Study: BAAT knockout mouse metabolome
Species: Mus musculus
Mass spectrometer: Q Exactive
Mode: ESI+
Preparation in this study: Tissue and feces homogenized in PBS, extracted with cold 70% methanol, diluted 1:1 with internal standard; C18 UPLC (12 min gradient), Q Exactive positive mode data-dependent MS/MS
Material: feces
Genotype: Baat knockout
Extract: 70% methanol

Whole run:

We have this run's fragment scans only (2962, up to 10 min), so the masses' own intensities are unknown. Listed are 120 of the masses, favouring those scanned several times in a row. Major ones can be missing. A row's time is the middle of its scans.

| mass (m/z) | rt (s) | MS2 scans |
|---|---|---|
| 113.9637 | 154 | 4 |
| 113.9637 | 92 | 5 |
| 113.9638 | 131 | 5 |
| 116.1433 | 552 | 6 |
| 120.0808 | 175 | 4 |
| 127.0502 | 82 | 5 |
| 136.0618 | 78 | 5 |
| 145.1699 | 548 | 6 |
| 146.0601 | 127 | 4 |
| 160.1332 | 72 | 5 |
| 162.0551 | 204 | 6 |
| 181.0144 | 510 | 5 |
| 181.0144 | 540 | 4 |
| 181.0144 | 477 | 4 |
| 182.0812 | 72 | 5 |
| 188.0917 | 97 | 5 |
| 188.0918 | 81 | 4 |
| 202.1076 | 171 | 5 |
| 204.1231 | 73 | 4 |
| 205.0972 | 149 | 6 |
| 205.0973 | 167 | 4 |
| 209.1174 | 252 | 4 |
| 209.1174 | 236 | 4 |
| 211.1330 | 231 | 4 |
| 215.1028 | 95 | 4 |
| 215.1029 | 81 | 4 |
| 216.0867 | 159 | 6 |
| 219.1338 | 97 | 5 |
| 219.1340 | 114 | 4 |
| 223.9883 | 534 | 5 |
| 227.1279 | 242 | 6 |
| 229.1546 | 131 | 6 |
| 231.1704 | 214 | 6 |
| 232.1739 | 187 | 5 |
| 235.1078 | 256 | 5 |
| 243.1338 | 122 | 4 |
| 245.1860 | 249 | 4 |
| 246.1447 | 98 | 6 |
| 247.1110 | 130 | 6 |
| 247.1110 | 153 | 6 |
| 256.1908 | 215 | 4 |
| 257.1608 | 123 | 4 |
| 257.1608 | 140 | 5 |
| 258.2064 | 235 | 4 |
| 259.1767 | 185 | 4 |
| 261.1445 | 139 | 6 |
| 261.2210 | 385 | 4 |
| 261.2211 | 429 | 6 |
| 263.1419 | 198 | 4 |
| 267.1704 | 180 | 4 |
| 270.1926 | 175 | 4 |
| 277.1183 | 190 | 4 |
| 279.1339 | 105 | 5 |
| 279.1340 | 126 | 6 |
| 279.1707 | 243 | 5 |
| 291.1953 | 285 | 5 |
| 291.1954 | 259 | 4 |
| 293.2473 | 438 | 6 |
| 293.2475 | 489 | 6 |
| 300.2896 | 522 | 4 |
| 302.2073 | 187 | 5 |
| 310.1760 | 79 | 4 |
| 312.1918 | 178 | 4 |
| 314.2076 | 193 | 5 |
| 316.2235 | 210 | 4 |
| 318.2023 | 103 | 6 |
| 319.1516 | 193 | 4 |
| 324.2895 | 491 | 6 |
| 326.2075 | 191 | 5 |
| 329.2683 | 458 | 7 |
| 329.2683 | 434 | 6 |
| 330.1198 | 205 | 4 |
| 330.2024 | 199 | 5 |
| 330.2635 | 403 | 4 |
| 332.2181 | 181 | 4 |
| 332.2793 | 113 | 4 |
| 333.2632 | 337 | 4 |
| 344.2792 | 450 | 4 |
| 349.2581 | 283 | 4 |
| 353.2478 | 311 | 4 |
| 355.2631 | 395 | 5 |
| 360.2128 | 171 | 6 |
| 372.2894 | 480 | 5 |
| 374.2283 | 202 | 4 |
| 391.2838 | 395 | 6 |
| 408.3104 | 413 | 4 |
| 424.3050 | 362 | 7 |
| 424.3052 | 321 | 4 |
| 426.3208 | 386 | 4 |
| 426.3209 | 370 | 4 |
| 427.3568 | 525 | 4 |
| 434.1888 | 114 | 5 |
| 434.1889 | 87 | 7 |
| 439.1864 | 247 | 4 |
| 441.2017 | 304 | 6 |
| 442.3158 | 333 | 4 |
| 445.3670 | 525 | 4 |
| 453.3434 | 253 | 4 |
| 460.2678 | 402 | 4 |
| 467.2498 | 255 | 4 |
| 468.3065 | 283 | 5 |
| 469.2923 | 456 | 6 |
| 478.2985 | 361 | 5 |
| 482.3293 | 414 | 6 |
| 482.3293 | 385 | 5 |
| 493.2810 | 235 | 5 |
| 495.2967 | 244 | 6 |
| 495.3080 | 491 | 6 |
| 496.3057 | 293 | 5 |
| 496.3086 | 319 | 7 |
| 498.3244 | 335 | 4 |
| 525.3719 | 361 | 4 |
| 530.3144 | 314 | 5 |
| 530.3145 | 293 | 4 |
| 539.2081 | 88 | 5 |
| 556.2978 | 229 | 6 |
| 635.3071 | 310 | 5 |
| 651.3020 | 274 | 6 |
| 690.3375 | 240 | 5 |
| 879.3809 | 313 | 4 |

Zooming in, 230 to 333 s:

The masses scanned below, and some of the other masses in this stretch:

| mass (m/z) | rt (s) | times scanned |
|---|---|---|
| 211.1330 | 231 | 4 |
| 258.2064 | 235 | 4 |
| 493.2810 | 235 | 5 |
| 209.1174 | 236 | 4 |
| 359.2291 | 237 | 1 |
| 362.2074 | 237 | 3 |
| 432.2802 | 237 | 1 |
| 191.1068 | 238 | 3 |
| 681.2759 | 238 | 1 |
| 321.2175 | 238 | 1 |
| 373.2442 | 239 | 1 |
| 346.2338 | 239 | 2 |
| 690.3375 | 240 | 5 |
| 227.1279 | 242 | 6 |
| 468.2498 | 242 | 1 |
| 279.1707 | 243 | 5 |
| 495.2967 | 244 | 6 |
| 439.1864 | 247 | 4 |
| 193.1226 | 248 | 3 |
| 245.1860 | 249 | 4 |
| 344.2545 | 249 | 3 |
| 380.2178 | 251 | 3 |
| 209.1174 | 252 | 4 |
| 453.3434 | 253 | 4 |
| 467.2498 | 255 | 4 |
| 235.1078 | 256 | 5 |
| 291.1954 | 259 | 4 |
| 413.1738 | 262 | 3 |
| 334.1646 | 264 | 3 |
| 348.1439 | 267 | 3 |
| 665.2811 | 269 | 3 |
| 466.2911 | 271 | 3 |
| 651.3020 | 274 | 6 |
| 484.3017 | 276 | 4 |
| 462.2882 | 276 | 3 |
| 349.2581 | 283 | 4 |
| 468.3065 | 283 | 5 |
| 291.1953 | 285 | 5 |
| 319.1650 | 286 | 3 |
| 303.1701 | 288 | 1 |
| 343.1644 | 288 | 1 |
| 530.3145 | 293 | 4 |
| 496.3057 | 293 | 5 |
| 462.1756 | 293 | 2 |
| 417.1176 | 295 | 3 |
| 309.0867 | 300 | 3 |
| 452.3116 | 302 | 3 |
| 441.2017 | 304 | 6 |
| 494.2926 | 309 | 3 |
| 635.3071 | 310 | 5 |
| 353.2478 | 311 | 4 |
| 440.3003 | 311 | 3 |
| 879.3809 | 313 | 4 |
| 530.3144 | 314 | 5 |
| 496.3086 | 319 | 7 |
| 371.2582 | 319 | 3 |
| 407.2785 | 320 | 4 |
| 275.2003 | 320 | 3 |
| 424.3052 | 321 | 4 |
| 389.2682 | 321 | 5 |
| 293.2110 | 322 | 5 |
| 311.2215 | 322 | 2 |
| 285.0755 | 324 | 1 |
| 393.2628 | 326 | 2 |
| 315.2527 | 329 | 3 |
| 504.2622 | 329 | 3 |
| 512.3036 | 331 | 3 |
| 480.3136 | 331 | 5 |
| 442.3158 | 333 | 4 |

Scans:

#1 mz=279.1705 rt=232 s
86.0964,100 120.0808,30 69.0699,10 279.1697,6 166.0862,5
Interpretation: [M+H]+ of C15H22N2O3; a weak lead is H-Leu-Phe-OH, CC(C)CC(N)C(=O)NC(Cc1ccccc1)C(=O)O or something close to it. Estimated probability 0.52. Likely class: Carboxylic acids and derivatives.

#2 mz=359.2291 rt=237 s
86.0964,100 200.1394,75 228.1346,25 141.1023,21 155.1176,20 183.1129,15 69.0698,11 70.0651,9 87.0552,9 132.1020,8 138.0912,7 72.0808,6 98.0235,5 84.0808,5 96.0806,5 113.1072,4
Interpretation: Likely formula C16H30N4O5 ([M+H]+, ion C16H31N4O5+). Estimated probability 0.99. Likely class: Polypeptides.
Possible structures for C16H30N4O5 [M+H]+ (probability): Asn-Ile-Ile, CCC(C)C(NC(=O)C(NC(=O)C(N)CC(N)=O)C(C)CC)C(=O)O: 0.10 | Asn-Ile-Leu, CCC(C)C(NC(=O)C(N)CC(N)=O)C(=O)NC(CC(C)C)C(=O)O: 0.04 | Asn-Leu-Ile, CCC(C)C(NC(=O)C(CC(C)C)NC(=O)C(N)CC(N)=O)C(=O)O: 0.04 | something else: 0.82

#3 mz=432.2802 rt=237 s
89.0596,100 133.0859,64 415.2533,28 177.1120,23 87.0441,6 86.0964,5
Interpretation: Precursor loses NH3 to 415.2533. Likely Nonaethylene glycol, OCCOCCOCCOCCOCCOCCOCCOCCOCCO (C18H38O10, [M+NH4]+). Estimated probability 0.88. Likely class: Organooxygen compounds.
Possible structures for C18H38O10 [M+NH4]+ (probability): Nonaethylene glycol, OCCOCCOCCOCCOCCOCCOCCOCCOCCO: 0.88 | something else: 0.12

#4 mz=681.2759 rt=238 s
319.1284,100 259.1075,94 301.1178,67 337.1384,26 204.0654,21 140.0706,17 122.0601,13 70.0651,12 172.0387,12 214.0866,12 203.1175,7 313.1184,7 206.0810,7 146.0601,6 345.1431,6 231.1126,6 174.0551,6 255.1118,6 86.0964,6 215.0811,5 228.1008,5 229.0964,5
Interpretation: By mass alone: 140.0706 C7H10NO2+, 122.0601 C7H8NO+, 86.0964 C5H12N+, 70.0651 C4H8N+. Formula candidates: C34H41N4O11+, score 0.32.

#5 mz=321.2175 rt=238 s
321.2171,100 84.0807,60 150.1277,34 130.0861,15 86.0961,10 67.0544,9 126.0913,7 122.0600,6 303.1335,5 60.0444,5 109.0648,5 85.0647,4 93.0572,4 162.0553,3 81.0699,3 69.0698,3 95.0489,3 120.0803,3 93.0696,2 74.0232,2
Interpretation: By mass alone: 150.1277 C10H16N+, 130.0861 C6H12NO2+, 86.0961 C5H12N+, 84.0807 C5H10N+, 67.0544 C5H7+. Often a marker: 86.0961 (leucine or isoleucine immonium), 84.0807 (lysine or pipecolate immonium); isomers are possible. Formula candidates: C18H29N2O3+, score 0.46.

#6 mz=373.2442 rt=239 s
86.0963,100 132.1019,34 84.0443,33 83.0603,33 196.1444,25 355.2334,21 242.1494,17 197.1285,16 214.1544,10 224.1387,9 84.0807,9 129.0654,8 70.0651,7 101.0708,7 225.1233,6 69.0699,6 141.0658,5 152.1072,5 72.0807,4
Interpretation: Precursor loses H2O to 355.2334. Likely formula C17H32N4O5 ([M+H]+, ion C17H33N4O5+). Estimated probability 1.00.
Possible structures for C17H32N4O5 [M+H]+ (probability): Gln-Ile-Leu, CCC(C)C(NC(=O)C(N)CCC(N)=O)C(=O)NC(CC(C)C)C(=O)O: 0.08 | Gln-Leu-Ile, CCC(C)C(NC(=O)C(CC(C)C)NC(=O)C(N)CCC(N)=O)C(=O)O: 0.05 | Gln-Leu-Leu, CC(C)CC(NC(=O)C(CC(C)C)NC(=O)C(N)CCC(N)=O)C(=O)O: 0.05 | something else: 0.82

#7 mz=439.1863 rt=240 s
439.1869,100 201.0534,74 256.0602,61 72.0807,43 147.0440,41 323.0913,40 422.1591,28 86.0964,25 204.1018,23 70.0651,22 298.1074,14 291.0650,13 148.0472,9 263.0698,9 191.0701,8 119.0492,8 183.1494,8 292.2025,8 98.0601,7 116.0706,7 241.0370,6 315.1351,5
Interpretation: Precursor loses NH3 to 422.1591. Likely formula C24H26N2O6 ([M+H]+, ion C24H27N2O6+). This scan alone may not settle the call. Estimated probability 0.79.

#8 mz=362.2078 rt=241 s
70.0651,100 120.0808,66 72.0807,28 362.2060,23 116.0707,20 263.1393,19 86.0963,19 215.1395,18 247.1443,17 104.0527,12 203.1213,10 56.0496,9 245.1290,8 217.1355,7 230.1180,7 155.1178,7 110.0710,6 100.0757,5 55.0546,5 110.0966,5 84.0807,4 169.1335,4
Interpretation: Likely formula C19H27N3O4 ([M+H]+, ion C19H28N3O4+). Estimated probability 0.77.
Possible structures for C19H27N3O4 [M+H]+ (probability): Pro-Phe-Val, CC(C)C(NC(=O)C(Cc1ccccc1)NC(=O)C1CCCN1)C(=O)O: 0.09 | Phe-Pro-Val, CC(C)C(NC(=O)C1CCCN1C(=O)C(N)Cc1ccccc1)C(=O)O: 0.03 | something else: 0.88

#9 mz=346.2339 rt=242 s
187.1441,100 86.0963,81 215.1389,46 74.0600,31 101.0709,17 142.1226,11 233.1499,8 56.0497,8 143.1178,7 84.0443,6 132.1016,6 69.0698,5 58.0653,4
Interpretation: Likely formula C16H31N3O5 ([M+H]+, ion C16H32N3O5+). Estimated probability 1.00. Likely class: Polypeptides.
Possible structures for C16H31N3O5 [M+H]+ (probability): Thr-Ile-Ile, CCC(C)C(NC(=O)C(NC(=O)C(N)C(C)O)C(C)CC)C(=O)O: 0.13 | Thr-Ile-Leu, CCC(C)C(NC(=O)C(N)C(C)O)C(=O)NC(CC(C)C)C(=O)O: 0.07 | Thr-Leu-Ile, CCC(C)C(NC(=O)C(CC(C)C)NC(=O)C(N)C(C)O)C(=O)O: 0.05 | something else: 0.75

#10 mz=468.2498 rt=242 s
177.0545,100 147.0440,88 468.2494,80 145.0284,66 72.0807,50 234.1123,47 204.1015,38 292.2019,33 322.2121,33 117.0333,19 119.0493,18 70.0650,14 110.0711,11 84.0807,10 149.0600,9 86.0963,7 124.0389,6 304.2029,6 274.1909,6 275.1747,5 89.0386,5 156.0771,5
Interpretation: [M+H]+ of C26H33N3O5; a weak lead is COc1cc(C=CC(=O)N(CCCCN)CCCNC(=O)C=Cc2ccc(O)cc2)ccc1O or something close to it. Estimated probability 0.52.
Possible structures for C26H33N3O5 [M+H]+ (probability): COc1cc(C=CC(=O)N(CCCCN)CCCNC(=O)C=Cc2ccc(O)cc2)ccc1O: 0.08 | COc1cc(C=CC(=O)NCCCCNCCCNC(=O)C=Cc2ccc(O)cc2)ccc1O: 0.07 | COc1cc(C=CC(=O)NCCCN(CCCCN)C(=O)C=Cc2ccc(O)cc2)ccc1O: 0.06 | COc1cc(C=CC(=O)NCCCNCCCCNC(=O)C=Cc2ccc(O)cc2)ccc1O: 0.06 | something else: 0.73

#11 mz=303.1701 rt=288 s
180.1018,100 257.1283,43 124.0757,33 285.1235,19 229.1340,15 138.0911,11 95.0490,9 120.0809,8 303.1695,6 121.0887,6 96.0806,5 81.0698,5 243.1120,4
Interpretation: Precursor loses C2H6O to 257.1283. Ion formula probably C17H23N2O3+. Estimated probability 0.75.

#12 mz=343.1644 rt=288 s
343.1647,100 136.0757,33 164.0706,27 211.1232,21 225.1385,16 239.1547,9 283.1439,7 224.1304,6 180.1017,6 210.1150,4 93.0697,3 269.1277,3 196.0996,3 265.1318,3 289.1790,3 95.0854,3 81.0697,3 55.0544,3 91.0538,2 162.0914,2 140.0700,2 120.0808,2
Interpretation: Precursor loses C2H4O2 to 283.1439, C5H8O4 to 211.1232. Ion formula probably C19H23N2O4+. May be an in-source fragment. Estimated probability 0.90.

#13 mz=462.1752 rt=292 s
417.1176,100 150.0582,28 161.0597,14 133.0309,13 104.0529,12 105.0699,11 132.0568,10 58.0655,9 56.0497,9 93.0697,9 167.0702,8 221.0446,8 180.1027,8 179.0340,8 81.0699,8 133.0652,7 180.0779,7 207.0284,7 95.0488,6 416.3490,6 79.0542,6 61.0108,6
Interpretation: Precursor loses C2H7N to 417.1176. Likely formula C23H24O9 ([M+NH4]+, ion C23H28NO9+). This scan alone may not settle the call. Estimated probability 0.78.
Possible structures for C23H24O9 [M+NH4]+ (probability): CCOc1c(OC)cc(C2Oc3c(OC)cc4ccc(=O)oc4c3OC2CO)cc1OC (in silico): 0.13 | something else: 0.87

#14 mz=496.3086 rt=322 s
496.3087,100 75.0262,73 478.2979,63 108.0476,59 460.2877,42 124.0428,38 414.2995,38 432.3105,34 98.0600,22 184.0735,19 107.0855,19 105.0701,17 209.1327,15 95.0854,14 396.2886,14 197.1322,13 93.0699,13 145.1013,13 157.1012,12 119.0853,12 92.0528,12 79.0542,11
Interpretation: Ion formula probably C27H46NO5S+. Estimated probability 0.75. Likely class: Steroids and steroid derivatives.

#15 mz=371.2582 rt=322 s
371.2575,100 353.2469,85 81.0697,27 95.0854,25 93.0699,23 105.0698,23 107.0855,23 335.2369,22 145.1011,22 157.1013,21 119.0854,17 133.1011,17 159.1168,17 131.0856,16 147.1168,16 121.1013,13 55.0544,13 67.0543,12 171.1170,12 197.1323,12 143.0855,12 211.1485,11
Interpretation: Ion formula C24H35O3+; adduct and structure open. Estimated probability 0.98. Likely class: Steroids and steroid derivatives. May be an in-source fragment.

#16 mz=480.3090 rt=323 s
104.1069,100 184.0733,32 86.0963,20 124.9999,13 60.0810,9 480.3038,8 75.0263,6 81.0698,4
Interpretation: Fragments are those of a lysophosphatidylcholine. Mass fits LPC 15:1, C23H46NO7P, as [M+H]+.

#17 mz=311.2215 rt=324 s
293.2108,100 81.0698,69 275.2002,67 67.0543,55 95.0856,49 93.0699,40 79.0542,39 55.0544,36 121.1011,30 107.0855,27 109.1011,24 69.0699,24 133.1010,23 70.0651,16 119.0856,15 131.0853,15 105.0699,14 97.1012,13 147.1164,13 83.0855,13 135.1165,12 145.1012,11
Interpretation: Formula only (level 4): ion C18H31O4+; adduct uncertain.

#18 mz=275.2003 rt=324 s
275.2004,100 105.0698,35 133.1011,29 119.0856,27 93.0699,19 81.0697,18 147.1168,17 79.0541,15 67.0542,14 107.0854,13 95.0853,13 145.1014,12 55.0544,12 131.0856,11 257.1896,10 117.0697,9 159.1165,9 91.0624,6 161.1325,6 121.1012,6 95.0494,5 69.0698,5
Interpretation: Ion formula C18H27O2+; adduct and structure open. Estimated probability 1.00. Likely class: Fatty Acyls. May be an in-source fragment.

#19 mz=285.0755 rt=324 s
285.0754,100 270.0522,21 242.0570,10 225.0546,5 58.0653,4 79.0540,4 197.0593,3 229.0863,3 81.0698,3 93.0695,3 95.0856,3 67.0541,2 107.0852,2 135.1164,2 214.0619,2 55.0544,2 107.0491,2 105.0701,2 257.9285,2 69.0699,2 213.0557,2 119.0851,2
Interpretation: Likely formula C16H12O5 ([M+H]+, ion C16H13O5+). Estimated probability 0.84.
Possible structures (probability): Glycitein, COc1cc2c(=O)c(-c3ccc(O)cc3)coc2cc1O as [M+H]+: 0.48 | 2-(4-hydroxy-3-methoxyphenyl)chromenylium-5,7-diol, COc1cc(-c2ccc3c(O)cc(O)cc3[o+]2)ccc1O as [M]+: 0.07 | 2-(4-hydroxy-3-methoxyphenyl)chromenylium-3,7-diol, COc1cc(-c2[o+]c3cc(O)ccc3cc2O)ccc1O as [M]+: 0.05 | COc1cc(O)c2ccc(-c3ccc(O)c(O)c3)[o+]c2c1 as [M]+ (in silico): 0.03 | something else: 0.37

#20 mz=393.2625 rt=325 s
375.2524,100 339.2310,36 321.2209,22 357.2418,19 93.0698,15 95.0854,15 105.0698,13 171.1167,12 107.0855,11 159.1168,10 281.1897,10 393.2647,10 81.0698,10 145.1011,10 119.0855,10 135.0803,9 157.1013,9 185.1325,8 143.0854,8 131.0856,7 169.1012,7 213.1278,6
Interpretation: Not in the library, but it fragments like Digitoxigenin (CC12CCC(O)CC1CCC1C2CCC2(C)C(C3=CC(=O)OC3)CCC12O) offset by +18.0106 = +H2O. That gives C23H37O5+. Treat the relationship as a lead only.

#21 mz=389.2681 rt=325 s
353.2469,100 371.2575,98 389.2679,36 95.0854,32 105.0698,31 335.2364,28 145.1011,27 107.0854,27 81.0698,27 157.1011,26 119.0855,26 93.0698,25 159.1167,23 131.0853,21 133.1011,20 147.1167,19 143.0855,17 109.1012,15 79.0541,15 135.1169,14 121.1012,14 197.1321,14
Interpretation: Ion formula C24H37O4+; adduct and structure open. Estimated probability 1.00. Likely class: Steroids and steroid derivatives. May be an in-source fragment.

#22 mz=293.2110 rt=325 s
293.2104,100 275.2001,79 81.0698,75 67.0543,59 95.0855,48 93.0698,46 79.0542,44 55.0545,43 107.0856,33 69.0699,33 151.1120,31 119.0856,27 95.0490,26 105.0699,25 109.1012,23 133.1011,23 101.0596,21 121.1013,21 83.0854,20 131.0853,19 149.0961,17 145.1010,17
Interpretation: Ion formula C18H29O3+; adduct and structure open. Estimated probability 1.00. Likely class: Fatty Acyls.

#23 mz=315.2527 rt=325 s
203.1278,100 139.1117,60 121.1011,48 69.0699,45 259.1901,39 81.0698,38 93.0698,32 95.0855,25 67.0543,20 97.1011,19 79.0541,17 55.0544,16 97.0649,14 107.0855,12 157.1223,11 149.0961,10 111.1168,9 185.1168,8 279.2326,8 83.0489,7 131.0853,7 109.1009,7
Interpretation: [M+H]+ of Dibutyl sebacate (C18H34O4); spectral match. C(CCCCCCCC(=O)OCCCC)C(=O)OCCCC. Class: Fatty Acyls.

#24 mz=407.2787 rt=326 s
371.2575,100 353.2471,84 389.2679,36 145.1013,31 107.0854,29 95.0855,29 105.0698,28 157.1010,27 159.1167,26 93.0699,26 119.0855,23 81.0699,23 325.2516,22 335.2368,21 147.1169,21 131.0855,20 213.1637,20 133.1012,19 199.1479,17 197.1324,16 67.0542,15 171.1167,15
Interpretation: Likely formula C24H38O5 ([M+H]+, ion C24H39O5+). Estimated probability 0.96. Likely class: Steroids and steroid derivatives.

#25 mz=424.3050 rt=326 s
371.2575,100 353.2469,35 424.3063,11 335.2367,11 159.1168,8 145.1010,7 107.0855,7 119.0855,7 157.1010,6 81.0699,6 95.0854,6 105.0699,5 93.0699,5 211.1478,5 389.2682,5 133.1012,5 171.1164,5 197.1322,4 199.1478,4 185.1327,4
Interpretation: Appears at about the same time as scan 24, and the two masses fit one molecule, C24H38O5, as [M+H]+ there and [M+NH4]+ here. Neutral formula C24H38O5 ([M+NH4]+); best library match 3-Dehydrocholic acid, SMILES CC(CCC(=O)O)C1CCC2C3C(O)CC4CC(=O)CCC4(C)C3CC(O)C12C. Belongs to Lipids and lipid-like molecules > Steroids and steroid derivatives.

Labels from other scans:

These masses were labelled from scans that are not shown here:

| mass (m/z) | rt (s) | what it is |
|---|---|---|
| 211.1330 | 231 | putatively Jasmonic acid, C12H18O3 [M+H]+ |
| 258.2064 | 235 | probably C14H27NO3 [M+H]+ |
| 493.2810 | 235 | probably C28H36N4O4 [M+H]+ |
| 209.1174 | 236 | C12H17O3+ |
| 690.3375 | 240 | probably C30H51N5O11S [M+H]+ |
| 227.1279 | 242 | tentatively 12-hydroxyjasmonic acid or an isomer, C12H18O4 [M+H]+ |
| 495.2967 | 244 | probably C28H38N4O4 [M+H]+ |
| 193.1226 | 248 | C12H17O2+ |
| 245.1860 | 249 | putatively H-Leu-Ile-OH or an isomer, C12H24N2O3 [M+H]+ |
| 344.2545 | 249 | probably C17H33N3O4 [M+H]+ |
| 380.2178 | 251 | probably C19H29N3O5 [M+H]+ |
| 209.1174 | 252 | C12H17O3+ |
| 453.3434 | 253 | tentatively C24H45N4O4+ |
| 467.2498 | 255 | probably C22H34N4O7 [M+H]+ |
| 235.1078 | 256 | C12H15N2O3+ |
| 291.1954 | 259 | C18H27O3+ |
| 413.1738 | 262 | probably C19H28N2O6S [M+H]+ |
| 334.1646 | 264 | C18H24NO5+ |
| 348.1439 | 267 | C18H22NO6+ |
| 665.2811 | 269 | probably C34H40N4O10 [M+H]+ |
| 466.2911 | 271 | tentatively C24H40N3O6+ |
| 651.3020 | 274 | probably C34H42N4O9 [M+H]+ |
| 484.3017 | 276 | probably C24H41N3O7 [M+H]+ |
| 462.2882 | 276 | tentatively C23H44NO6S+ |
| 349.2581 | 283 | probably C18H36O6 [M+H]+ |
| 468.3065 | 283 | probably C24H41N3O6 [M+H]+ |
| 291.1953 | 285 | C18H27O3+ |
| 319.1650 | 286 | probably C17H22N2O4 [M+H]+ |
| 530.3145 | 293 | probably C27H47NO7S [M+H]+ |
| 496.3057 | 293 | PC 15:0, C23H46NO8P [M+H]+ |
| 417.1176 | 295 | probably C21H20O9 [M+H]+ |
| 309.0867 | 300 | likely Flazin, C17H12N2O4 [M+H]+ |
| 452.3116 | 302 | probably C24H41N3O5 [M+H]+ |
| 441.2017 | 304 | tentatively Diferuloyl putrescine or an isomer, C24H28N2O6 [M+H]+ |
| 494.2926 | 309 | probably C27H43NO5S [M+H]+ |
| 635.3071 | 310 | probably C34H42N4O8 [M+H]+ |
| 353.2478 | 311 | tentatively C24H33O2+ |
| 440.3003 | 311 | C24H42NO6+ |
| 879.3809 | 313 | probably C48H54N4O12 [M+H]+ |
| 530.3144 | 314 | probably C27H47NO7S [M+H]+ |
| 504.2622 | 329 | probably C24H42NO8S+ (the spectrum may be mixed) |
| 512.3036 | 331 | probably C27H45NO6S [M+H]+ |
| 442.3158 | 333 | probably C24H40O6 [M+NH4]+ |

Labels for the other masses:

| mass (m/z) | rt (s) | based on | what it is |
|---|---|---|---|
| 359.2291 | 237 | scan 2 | probably C16H30N4O5 [M+H]+ |
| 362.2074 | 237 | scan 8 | probably C19H27N3O4 [M+H]+ |
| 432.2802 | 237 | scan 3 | likely Nonaethylene glycol, C18H38O10 [M+NH4]+, usually a lab contaminant |
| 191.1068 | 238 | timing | probably [M+H-2H2O]+ of the molecule that gives 227.1279 (tentatively 12-hydroxyjasmonic acid or an isomer) |
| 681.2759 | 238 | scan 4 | unassigned |
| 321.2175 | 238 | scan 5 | unassigned |
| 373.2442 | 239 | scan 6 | probably C17H32N4O5 [M+H]+ |
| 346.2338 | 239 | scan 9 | probably C16H31N3O5 [M+H]+ |
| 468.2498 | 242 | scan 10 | tentatively COc1cc(C=CC(=O)N(CCCCN)CCCNC(=O)C=Cc2ccc(O)cc2)ccc1O or an isomer, C26H33N3O5 [M+H]+ |
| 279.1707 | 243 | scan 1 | tentatively H-Leu-Phe-OH or an isomer, C15H22N2O3 [M+H]+ |
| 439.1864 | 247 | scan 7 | probably C24H26N2O6 [M+H]+ |
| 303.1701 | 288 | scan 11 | tentatively C17H23N2O3+ |
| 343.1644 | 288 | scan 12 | tentatively C19H23N2O4+ |
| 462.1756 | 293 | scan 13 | probably C23H24O9 [M+NH4]+ |
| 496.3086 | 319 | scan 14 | tentatively C27H46NO5S+ |
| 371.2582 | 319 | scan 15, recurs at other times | C24H35O3+ (perhaps background, or a peak's tail) |
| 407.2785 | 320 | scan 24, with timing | probably [M+H]+ of the molecule that gives 424.3052 (putatively 3-Dehydrocholic acid) |
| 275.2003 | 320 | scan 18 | C18H27O2+ |
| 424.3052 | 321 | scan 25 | putatively 3-Dehydrocholic acid, C24H38O5 [M+NH4]+ |
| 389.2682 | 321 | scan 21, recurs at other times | C24H37O4+ (perhaps background, or a peak's tail) |
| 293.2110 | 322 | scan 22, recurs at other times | C18H29O3+ (perhaps background, or a peak's tail) |
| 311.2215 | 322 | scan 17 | C18H31O4+ |
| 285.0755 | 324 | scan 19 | probably C16H12O5 [M+H]+ |
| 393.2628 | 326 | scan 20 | C23H37O5+ |
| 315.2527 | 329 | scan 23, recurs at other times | putatively Dibutyl sebacate, C18H34O4 [M+H]+, usually a lab contaminant (perhaps background, or a peak's tail) |
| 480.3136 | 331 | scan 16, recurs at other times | LPC 15:1, C23H46NO7P [M+H]+ (perhaps background, or a peak's tail) |

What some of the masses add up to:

- At 242 s, 2 masses probably come from one molecule, tentatively 12-hydroxyjasmonic acid or an isomer (C12H18O4): 227.1279 [M+H]+ and 191.1068 [M+H-2H2O]+.
- At 321 s, 2 masses probably come from one molecule, putatively 3-Dehydrocholic acid (C24H38O5): 424.3052 [M+NH4]+ and 407.2785 [M+H]+.